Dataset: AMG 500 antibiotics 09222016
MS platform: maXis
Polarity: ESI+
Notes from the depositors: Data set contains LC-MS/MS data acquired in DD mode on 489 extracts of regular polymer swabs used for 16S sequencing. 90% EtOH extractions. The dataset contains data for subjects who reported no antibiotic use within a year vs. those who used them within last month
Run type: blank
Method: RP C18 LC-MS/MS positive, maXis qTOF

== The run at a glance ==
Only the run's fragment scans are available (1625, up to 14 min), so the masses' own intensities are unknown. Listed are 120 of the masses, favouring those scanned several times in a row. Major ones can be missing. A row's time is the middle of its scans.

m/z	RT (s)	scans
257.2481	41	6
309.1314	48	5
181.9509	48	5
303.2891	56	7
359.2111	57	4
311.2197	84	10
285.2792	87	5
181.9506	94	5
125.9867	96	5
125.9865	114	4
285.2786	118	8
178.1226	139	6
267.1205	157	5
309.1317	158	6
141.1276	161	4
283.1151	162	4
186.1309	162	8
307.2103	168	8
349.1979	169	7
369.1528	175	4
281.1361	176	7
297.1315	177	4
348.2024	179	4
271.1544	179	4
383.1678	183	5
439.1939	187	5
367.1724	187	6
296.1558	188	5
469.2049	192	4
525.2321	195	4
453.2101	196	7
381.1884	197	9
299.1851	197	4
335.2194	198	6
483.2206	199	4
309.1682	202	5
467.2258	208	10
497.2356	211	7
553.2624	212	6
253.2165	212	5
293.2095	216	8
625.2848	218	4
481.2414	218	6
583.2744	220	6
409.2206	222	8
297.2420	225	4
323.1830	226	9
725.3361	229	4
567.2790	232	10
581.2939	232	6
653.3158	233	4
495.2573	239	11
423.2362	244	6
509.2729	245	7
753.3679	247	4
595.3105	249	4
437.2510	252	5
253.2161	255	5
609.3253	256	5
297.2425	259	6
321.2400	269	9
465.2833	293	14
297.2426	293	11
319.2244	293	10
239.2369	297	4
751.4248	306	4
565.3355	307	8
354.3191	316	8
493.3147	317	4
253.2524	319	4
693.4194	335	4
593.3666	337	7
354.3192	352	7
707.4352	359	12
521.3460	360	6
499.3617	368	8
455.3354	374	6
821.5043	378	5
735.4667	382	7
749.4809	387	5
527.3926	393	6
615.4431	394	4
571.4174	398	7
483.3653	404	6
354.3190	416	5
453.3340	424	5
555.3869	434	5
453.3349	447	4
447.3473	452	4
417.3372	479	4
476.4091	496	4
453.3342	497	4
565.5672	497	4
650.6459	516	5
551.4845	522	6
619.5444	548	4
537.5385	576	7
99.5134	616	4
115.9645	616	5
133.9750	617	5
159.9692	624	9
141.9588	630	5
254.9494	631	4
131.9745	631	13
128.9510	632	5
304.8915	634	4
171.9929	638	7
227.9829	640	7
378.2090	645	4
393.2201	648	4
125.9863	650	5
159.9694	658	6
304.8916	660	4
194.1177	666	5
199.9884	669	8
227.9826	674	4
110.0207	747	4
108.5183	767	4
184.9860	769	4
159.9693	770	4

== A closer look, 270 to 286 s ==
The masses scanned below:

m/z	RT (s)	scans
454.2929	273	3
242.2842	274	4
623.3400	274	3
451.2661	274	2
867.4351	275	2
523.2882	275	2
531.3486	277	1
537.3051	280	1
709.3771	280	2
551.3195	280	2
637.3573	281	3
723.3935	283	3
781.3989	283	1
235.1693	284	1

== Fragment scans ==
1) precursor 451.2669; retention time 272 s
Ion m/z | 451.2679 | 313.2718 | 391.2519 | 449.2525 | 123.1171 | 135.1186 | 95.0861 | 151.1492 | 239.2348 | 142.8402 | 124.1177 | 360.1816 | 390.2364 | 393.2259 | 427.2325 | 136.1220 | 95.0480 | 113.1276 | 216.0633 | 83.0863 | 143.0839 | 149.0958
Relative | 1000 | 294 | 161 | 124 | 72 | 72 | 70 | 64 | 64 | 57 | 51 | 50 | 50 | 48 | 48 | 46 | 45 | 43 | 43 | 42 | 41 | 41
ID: By mass alone: 123.1171 C9H15+, 95.0861 C7H11+, 83.0863 C6H11+.

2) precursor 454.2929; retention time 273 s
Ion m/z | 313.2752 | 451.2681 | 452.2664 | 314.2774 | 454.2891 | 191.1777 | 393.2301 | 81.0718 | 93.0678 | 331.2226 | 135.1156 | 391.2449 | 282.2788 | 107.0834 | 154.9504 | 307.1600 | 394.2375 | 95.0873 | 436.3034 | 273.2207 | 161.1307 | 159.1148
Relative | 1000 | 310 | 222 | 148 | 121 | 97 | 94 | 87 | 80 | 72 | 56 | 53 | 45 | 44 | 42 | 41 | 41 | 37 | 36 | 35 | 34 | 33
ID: Level 3: LPE 16:0 | C21H44NO7P | [M+H]+. Branching and the place of the chain on the backbone are not determined.
Annotated peaks: m/z 282.2788 C18H36NO+; m/z 313.2752 C19H37O3+; m/z 394.2375 C18H37NO6P+ loss of C3H8O; m/z 454.2891 C21H45NO7P+ (precursor)

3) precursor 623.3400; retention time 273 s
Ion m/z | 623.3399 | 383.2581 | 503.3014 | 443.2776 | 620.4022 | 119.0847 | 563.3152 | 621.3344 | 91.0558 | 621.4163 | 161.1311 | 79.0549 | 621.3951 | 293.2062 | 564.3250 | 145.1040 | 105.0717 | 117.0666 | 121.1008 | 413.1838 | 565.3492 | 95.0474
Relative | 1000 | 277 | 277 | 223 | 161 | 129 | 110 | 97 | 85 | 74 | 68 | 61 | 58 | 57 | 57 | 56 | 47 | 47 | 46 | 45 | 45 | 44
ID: Precursor loses C6H12O6 to 443.2776. By mass alone: 121.1008 C9H13+, 119.0847 C9H11+, 79.0549 C6H7+.

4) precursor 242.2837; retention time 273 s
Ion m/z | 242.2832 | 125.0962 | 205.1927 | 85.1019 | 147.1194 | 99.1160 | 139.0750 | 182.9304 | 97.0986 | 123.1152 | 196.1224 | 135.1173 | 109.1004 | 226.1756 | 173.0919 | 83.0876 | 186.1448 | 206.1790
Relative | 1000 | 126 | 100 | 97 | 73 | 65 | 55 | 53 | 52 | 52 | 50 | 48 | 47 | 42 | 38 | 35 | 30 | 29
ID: Best ion formula, uncertain: C16H36N+.

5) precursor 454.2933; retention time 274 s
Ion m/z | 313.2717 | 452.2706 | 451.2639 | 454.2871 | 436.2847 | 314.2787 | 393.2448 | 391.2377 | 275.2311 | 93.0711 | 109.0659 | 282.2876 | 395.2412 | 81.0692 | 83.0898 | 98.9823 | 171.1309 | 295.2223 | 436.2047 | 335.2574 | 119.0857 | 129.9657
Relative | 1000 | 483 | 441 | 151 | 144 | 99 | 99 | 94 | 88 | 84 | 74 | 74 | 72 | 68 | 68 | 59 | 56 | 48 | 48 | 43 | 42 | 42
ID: Fragments are those of a lysophosphatidylethanolamine. Mass fits LPE 16:0, C21H44NO7P, as [M+H]+.
Annotated peaks: m/z 81.0692 C6H9+; m/z 119.0857 C9H11+; m/z 313.2717 C19H37O3+; m/z 436.2847 C21H43NO6P+ loss of H2O; m/z 454.2871 C21H45NO7P+ (precursor)

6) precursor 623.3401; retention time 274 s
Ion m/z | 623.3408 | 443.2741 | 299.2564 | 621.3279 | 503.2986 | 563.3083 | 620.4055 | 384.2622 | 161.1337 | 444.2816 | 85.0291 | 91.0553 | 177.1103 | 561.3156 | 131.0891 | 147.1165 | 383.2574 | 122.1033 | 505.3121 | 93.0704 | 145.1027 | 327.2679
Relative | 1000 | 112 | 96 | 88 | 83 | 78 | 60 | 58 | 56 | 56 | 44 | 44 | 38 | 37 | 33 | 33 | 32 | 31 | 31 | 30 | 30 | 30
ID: Precursor loses C6H12O6 to 443.2741. By mass alone: 147.1165 C11H15+, 93.0704 C7H9+, 85.0291 C4H5O2+.

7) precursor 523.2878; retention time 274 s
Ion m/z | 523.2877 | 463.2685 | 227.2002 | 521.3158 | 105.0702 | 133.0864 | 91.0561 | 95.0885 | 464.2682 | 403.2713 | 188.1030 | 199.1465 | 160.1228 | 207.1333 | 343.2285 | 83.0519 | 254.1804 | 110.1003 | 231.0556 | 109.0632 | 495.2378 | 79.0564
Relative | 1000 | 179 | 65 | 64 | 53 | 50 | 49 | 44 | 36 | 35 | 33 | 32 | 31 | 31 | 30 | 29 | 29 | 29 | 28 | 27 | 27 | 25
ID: Best ion formula, uncertain: C26H44NaO9+.

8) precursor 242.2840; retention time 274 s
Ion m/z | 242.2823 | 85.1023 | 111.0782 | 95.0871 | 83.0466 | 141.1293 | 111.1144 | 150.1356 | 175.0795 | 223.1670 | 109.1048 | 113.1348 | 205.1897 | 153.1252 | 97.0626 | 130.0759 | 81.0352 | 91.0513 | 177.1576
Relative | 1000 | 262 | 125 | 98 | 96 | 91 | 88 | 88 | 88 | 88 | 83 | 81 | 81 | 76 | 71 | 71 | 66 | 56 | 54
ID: Ion formula C16H36N+; adduct and structure open.

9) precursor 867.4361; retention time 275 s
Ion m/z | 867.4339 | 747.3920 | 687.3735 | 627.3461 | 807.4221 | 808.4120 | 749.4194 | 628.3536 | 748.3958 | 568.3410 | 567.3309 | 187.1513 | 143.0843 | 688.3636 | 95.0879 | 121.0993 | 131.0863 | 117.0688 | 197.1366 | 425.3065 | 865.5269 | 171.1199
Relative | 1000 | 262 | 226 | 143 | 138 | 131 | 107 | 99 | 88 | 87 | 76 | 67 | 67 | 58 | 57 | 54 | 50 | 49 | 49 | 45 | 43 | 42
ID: Best ion formula, uncertain: C42H68NaO17+. (p = 0.61).
Annotated peaks: m/z 117.0688 C9H9+; m/z 131.0863 C10H11+; m/z 425.3065 C28H41O3+; m/z 567.3309 C32H48NaO7+; m/z 627.3461 C34H52NaO9+; m/z 628.3536 C34H53NaO9+•; m/z 687.3735 C36H56NaO11+; m/z 867.4339 C42H68NaO17+ (precursor)

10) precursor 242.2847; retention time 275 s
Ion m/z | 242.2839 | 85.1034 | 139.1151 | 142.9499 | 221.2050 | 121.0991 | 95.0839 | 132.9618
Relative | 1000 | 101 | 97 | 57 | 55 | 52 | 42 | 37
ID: Best ion formula, uncertain: C16H36N+.

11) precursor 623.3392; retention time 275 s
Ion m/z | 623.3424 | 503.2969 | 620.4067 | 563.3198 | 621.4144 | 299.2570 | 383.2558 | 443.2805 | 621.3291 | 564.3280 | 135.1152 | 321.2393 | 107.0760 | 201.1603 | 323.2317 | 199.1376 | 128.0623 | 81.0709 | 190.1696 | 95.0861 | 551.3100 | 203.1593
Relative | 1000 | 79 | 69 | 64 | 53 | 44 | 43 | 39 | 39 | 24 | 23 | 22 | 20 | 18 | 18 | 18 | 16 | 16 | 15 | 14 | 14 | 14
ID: Best ion formula, uncertain: C31H52NaO11+. (p = 0.54).
Annotated peaks: m/z 81.0709 C6H9+; m/z 95.0861 C7H11+; m/z 128.0623 C10H8+•; m/z 299.2570 C18H35O3+; m/z 321.2393 C18H34NaO3+; m/z 383.2558 C23H36NaO3+; m/z 563.3198 C29H48NaO9+ loss of C2H4O2; m/z 623.3424 C31H52NaO11+ (precursor)

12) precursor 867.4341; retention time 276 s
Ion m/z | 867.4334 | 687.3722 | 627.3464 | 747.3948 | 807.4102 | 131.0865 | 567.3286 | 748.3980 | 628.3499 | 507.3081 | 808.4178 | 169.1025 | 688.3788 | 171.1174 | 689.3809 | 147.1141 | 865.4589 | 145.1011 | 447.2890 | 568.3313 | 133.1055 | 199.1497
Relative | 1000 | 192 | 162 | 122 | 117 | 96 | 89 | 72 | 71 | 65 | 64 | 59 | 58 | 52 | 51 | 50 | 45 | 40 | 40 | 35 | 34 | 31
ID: Best ion formula, uncertain: C42H68NaO17+. (p = 0.83).
Annotated peaks: m/z 145.1011 C11H13+; m/z 171.1174 C13H15+; m/z 507.3081 C30H44NaO5+; m/z 567.3286 C32H48NaO7+; m/z 627.3464 C34H52NaO9+; m/z 687.3722 C36H56NaO11+; m/z 688.3788 C36H57NaO11+•; m/z 807.4102 C40H64NaO15+ loss of C2H4O2; m/z 808.4178 C40H65NaO15+•; m/z 867.4334 C42H68NaO17+ (precursor)

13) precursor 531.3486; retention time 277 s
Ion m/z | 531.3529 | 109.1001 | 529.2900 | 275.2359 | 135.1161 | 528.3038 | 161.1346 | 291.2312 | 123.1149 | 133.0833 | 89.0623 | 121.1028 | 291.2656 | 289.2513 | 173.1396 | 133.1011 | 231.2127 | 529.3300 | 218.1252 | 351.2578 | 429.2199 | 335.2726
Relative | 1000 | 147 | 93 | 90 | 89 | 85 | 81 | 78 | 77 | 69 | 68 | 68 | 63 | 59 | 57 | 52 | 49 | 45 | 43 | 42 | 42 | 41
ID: By mass alone: 135.1161 C10H15+, 133.1011 C10H13+.

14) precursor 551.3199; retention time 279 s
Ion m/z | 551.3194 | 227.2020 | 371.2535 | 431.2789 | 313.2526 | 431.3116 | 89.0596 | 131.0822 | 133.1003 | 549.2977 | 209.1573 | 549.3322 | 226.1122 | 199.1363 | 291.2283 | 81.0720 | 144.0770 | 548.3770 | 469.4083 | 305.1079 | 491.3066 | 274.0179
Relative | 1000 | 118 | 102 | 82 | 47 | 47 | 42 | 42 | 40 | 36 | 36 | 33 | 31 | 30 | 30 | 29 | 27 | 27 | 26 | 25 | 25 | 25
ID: Best ion formula, uncertain: C28H48NaO9+. This scan alone may not settle the call.

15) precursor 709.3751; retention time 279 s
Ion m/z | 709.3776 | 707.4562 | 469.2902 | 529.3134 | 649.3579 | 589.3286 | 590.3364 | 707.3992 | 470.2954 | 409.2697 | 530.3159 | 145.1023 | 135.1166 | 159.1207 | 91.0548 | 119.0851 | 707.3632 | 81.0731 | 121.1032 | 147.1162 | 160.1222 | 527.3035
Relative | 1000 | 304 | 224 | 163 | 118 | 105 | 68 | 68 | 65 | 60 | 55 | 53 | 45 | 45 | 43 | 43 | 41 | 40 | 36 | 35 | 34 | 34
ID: Precursor loses C6H12O6 to 529.3134. By mass alone: 147.1162 C11H15+, 135.1166 C10H15+, 119.0851 C9H11+, 91.0548 C7H7+.

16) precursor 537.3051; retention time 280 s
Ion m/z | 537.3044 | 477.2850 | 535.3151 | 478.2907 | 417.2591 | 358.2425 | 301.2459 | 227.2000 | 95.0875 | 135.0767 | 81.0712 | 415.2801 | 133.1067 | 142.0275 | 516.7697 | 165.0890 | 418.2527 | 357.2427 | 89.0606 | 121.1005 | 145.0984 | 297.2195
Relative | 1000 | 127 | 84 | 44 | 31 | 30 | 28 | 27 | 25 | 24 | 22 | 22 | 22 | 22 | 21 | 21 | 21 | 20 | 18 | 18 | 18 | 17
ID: Precursor loses C2H4O2 to 477.2850, C6H12O6 to 357.2427. By mass alone: 121.1005 C9H13+, 89.0606 C4H9O2+.

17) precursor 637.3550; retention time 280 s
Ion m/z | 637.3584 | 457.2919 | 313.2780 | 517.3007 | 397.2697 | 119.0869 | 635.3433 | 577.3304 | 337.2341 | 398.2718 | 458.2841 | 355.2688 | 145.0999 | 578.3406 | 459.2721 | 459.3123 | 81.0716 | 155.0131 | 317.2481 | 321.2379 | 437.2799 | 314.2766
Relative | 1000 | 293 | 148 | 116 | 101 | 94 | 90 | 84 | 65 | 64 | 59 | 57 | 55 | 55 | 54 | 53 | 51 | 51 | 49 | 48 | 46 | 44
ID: Best ion formula, uncertain: C32H54NaO11+. (p = 0.57).
Annotated peaks: m/z 317.2481 C21H33O2+; m/z 321.2379 C18H34NaO3+; m/z 337.2341 C18H34NaO4+; m/z 397.2697 C24H38NaO3+; m/z 457.2919 C26H42NaO5+; m/z 459.2721 C25H40NaO6+; m/z 459.3123 C28H43O5+; m/z 578.3406 C30H51NaO9+•; m/z 637.3584 C32H54NaO11+ (precursor)

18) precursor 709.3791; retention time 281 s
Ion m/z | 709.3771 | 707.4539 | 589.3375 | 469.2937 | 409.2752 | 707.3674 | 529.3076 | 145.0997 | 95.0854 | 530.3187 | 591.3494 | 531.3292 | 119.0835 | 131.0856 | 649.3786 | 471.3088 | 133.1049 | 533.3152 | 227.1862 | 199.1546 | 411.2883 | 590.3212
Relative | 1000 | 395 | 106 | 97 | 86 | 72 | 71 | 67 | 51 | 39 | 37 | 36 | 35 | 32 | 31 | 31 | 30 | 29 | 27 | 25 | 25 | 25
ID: By mass alone: 131.0856 C10H11+, 95.0854 C7H11+.

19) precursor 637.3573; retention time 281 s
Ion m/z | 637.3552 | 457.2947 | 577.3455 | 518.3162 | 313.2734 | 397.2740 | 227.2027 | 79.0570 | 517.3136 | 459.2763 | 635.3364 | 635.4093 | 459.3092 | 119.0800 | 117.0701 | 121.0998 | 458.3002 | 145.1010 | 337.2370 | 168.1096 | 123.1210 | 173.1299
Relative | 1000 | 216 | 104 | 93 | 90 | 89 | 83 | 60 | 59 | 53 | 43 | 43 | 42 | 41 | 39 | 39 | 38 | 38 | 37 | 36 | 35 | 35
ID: Precursor loses C6H12O6 to 457.2947. By mass alone: 145.1010 C11H13+, 117.0701 C9H9+.

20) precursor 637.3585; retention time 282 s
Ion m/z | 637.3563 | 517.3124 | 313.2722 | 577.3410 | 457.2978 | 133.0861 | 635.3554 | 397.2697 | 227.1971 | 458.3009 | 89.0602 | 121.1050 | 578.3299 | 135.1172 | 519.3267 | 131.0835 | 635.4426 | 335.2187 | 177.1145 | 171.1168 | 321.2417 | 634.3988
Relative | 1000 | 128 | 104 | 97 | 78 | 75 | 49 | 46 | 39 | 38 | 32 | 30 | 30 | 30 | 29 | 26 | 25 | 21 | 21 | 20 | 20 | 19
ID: By mass alone: 171.1168 C13H15+, 135.1172 C10H15+, 133.0861 C6H13O3+, 89.0602 C4H9O2+. Often a marker: 133.0861 (polyethylene glycol unit), 89.0602 (polyethylene glycol unit); isomers are possible.

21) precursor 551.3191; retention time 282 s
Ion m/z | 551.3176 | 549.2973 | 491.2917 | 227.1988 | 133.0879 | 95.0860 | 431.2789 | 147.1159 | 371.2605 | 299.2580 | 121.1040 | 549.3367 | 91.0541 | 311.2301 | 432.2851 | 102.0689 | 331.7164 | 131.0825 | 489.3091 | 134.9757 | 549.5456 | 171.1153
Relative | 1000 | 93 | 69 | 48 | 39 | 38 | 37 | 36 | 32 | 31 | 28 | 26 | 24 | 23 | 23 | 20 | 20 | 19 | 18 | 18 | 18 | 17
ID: Best ion formula, uncertain: C28H48NaO9+.

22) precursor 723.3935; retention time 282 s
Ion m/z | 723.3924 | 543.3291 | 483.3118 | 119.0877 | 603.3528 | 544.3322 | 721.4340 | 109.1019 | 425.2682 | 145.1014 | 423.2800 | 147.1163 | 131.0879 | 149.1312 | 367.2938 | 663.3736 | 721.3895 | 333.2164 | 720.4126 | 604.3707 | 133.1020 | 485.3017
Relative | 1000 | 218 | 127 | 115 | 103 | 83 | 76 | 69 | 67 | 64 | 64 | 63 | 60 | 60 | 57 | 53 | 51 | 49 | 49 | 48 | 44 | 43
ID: Best ion formula, uncertain: C36H60NaO13+.

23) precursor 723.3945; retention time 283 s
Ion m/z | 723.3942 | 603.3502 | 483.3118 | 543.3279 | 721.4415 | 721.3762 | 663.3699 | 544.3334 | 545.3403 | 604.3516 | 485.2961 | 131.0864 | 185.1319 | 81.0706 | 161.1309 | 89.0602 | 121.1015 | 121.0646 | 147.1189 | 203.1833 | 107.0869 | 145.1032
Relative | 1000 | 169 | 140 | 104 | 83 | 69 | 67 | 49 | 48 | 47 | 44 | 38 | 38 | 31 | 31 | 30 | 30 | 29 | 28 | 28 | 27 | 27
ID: Best ion formula, uncertain: C38H59O13+. (p = 0.54).
Annotated peaks: m/z 81.0706 C6H9+; m/z 89.0602 C4H9O2+; m/z 121.0646 C8H9O+; m/z 121.1015 C9H13+; m/z 131.0864 C10H11+; m/z 185.1319 C14H17+; m/z 483.3118 C30H43O5+; m/z 485.2961 C22H45O11+; m/z 543.3279 C32H47O7+; m/z 603.3502 C34H51O9+; m/z 663.3699 C36H55O11+ loss of C2H4O2; m/z 723.3942 C38H59O13+ (precursor)

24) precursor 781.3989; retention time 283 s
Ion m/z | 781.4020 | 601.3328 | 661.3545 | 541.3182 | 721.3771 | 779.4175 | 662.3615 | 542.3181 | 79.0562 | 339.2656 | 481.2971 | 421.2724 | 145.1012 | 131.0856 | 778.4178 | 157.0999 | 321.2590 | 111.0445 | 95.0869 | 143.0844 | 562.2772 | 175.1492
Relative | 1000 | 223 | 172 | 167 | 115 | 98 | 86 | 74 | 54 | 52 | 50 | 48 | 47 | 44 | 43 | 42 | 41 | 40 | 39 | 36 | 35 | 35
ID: Best ion formula, uncertain: C38H62NaO15+. (p = 0.54).
Annotated peaks: m/z 111.0445 C6H7O2+; m/z 131.0856 C10H11+; m/z 145.1012 C11H13+; m/z 175.1492 C13H19+; m/z 321.2590 C24H33+; m/z 339.2656 C22H36NaO+; m/z 481.2971 C23H45O10+; m/z 541.3182 C25H49O12+; m/z 542.3181 C30H47NaO7+•; m/z 562.2772 C28H43NaO10+•; m/z 601.3328 C32H50NaO9+; m/z 721.3771 C36H58NaO13+ loss of C2H4O2; m/z 781.4020 C38H62NaO15+ (precursor)

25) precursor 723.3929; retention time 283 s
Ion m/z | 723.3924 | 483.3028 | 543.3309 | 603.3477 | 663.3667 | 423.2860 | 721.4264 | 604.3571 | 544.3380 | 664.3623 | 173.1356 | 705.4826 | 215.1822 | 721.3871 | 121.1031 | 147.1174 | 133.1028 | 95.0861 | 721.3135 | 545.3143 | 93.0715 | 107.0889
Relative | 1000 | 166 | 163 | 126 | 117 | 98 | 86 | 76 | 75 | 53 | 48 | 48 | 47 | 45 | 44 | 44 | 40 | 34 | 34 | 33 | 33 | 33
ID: Precursor loses C6H12O6 to 543.3309. By mass alone: 147.1174 C11H15+, 95.0861 C7H11+.

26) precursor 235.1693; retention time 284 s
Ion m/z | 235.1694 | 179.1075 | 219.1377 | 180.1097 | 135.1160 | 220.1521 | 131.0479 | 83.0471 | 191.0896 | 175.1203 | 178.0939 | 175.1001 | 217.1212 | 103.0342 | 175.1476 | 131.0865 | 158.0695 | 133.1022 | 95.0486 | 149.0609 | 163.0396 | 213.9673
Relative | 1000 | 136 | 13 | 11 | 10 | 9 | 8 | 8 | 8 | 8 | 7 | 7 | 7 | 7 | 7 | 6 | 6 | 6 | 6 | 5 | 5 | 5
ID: [M+H]+ of C15H22O2, probably 3,5-Ditert-butyl-4-hydroxybenzaldehyde, CC(C)(C)c1cc(C=O)cc(C(C)(C)C)c1O. This scan alone may not settle the call. (p = 0.85).
Annotated peaks: m/z 95.0486 C6H7O+; m/z 131.0865 C10H11+; m/z 135.1160 C10H15+; m/z 175.1476 C13H19+ loss of C2H4O2; m/z 179.1075 C11H15O2+ from *c1cc(C=O)cc(C(C)(C)C)c1O; m/z 219.1377 C14H19O2+ loss of CH4; m/z 235.1694 C15H23O2+ (precursor)
Structure candidates for C15H22O2 [M+H]+, most likely first: 3,5-Ditert-butyl-4-hydroxybenzaldehyde, CC(C)(C)c1cc(C=O)cc(C(C)(C)C)c1O, p=0.85; 3,5-Di-tert-butylsalicylaldehyde, CC(C)(C)c1cc(C=O)c(O)c(C(C)(C)C)c1, p=0.04; none of these, p=0.11

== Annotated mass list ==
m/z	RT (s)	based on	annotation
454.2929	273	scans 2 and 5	LPE 16:0, C21H44NO7P [M+H]+
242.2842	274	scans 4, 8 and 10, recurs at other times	tentatively C16H36N+ (perhaps background, or a peak's tail)
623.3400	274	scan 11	tentatively C31H52NaO11+
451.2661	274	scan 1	not assigned
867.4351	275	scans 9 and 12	tentatively C42H68NaO17+
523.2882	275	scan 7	tentatively C26H44NaO9+
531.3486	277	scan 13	not assigned
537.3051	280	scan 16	not assigned
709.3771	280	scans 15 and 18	not assigned
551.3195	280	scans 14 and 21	tentatively C28H48NaO9+
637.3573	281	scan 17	tentatively C32H54NaO11+
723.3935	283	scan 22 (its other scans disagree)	tentatively C36H60NaO13+
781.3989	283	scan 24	tentatively C38H62NaO15+
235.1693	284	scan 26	likely 3,5-Ditert-butyl-4-hydroxybenzaldehyde, C15H22O2 [M+H]+, usually a lab contaminant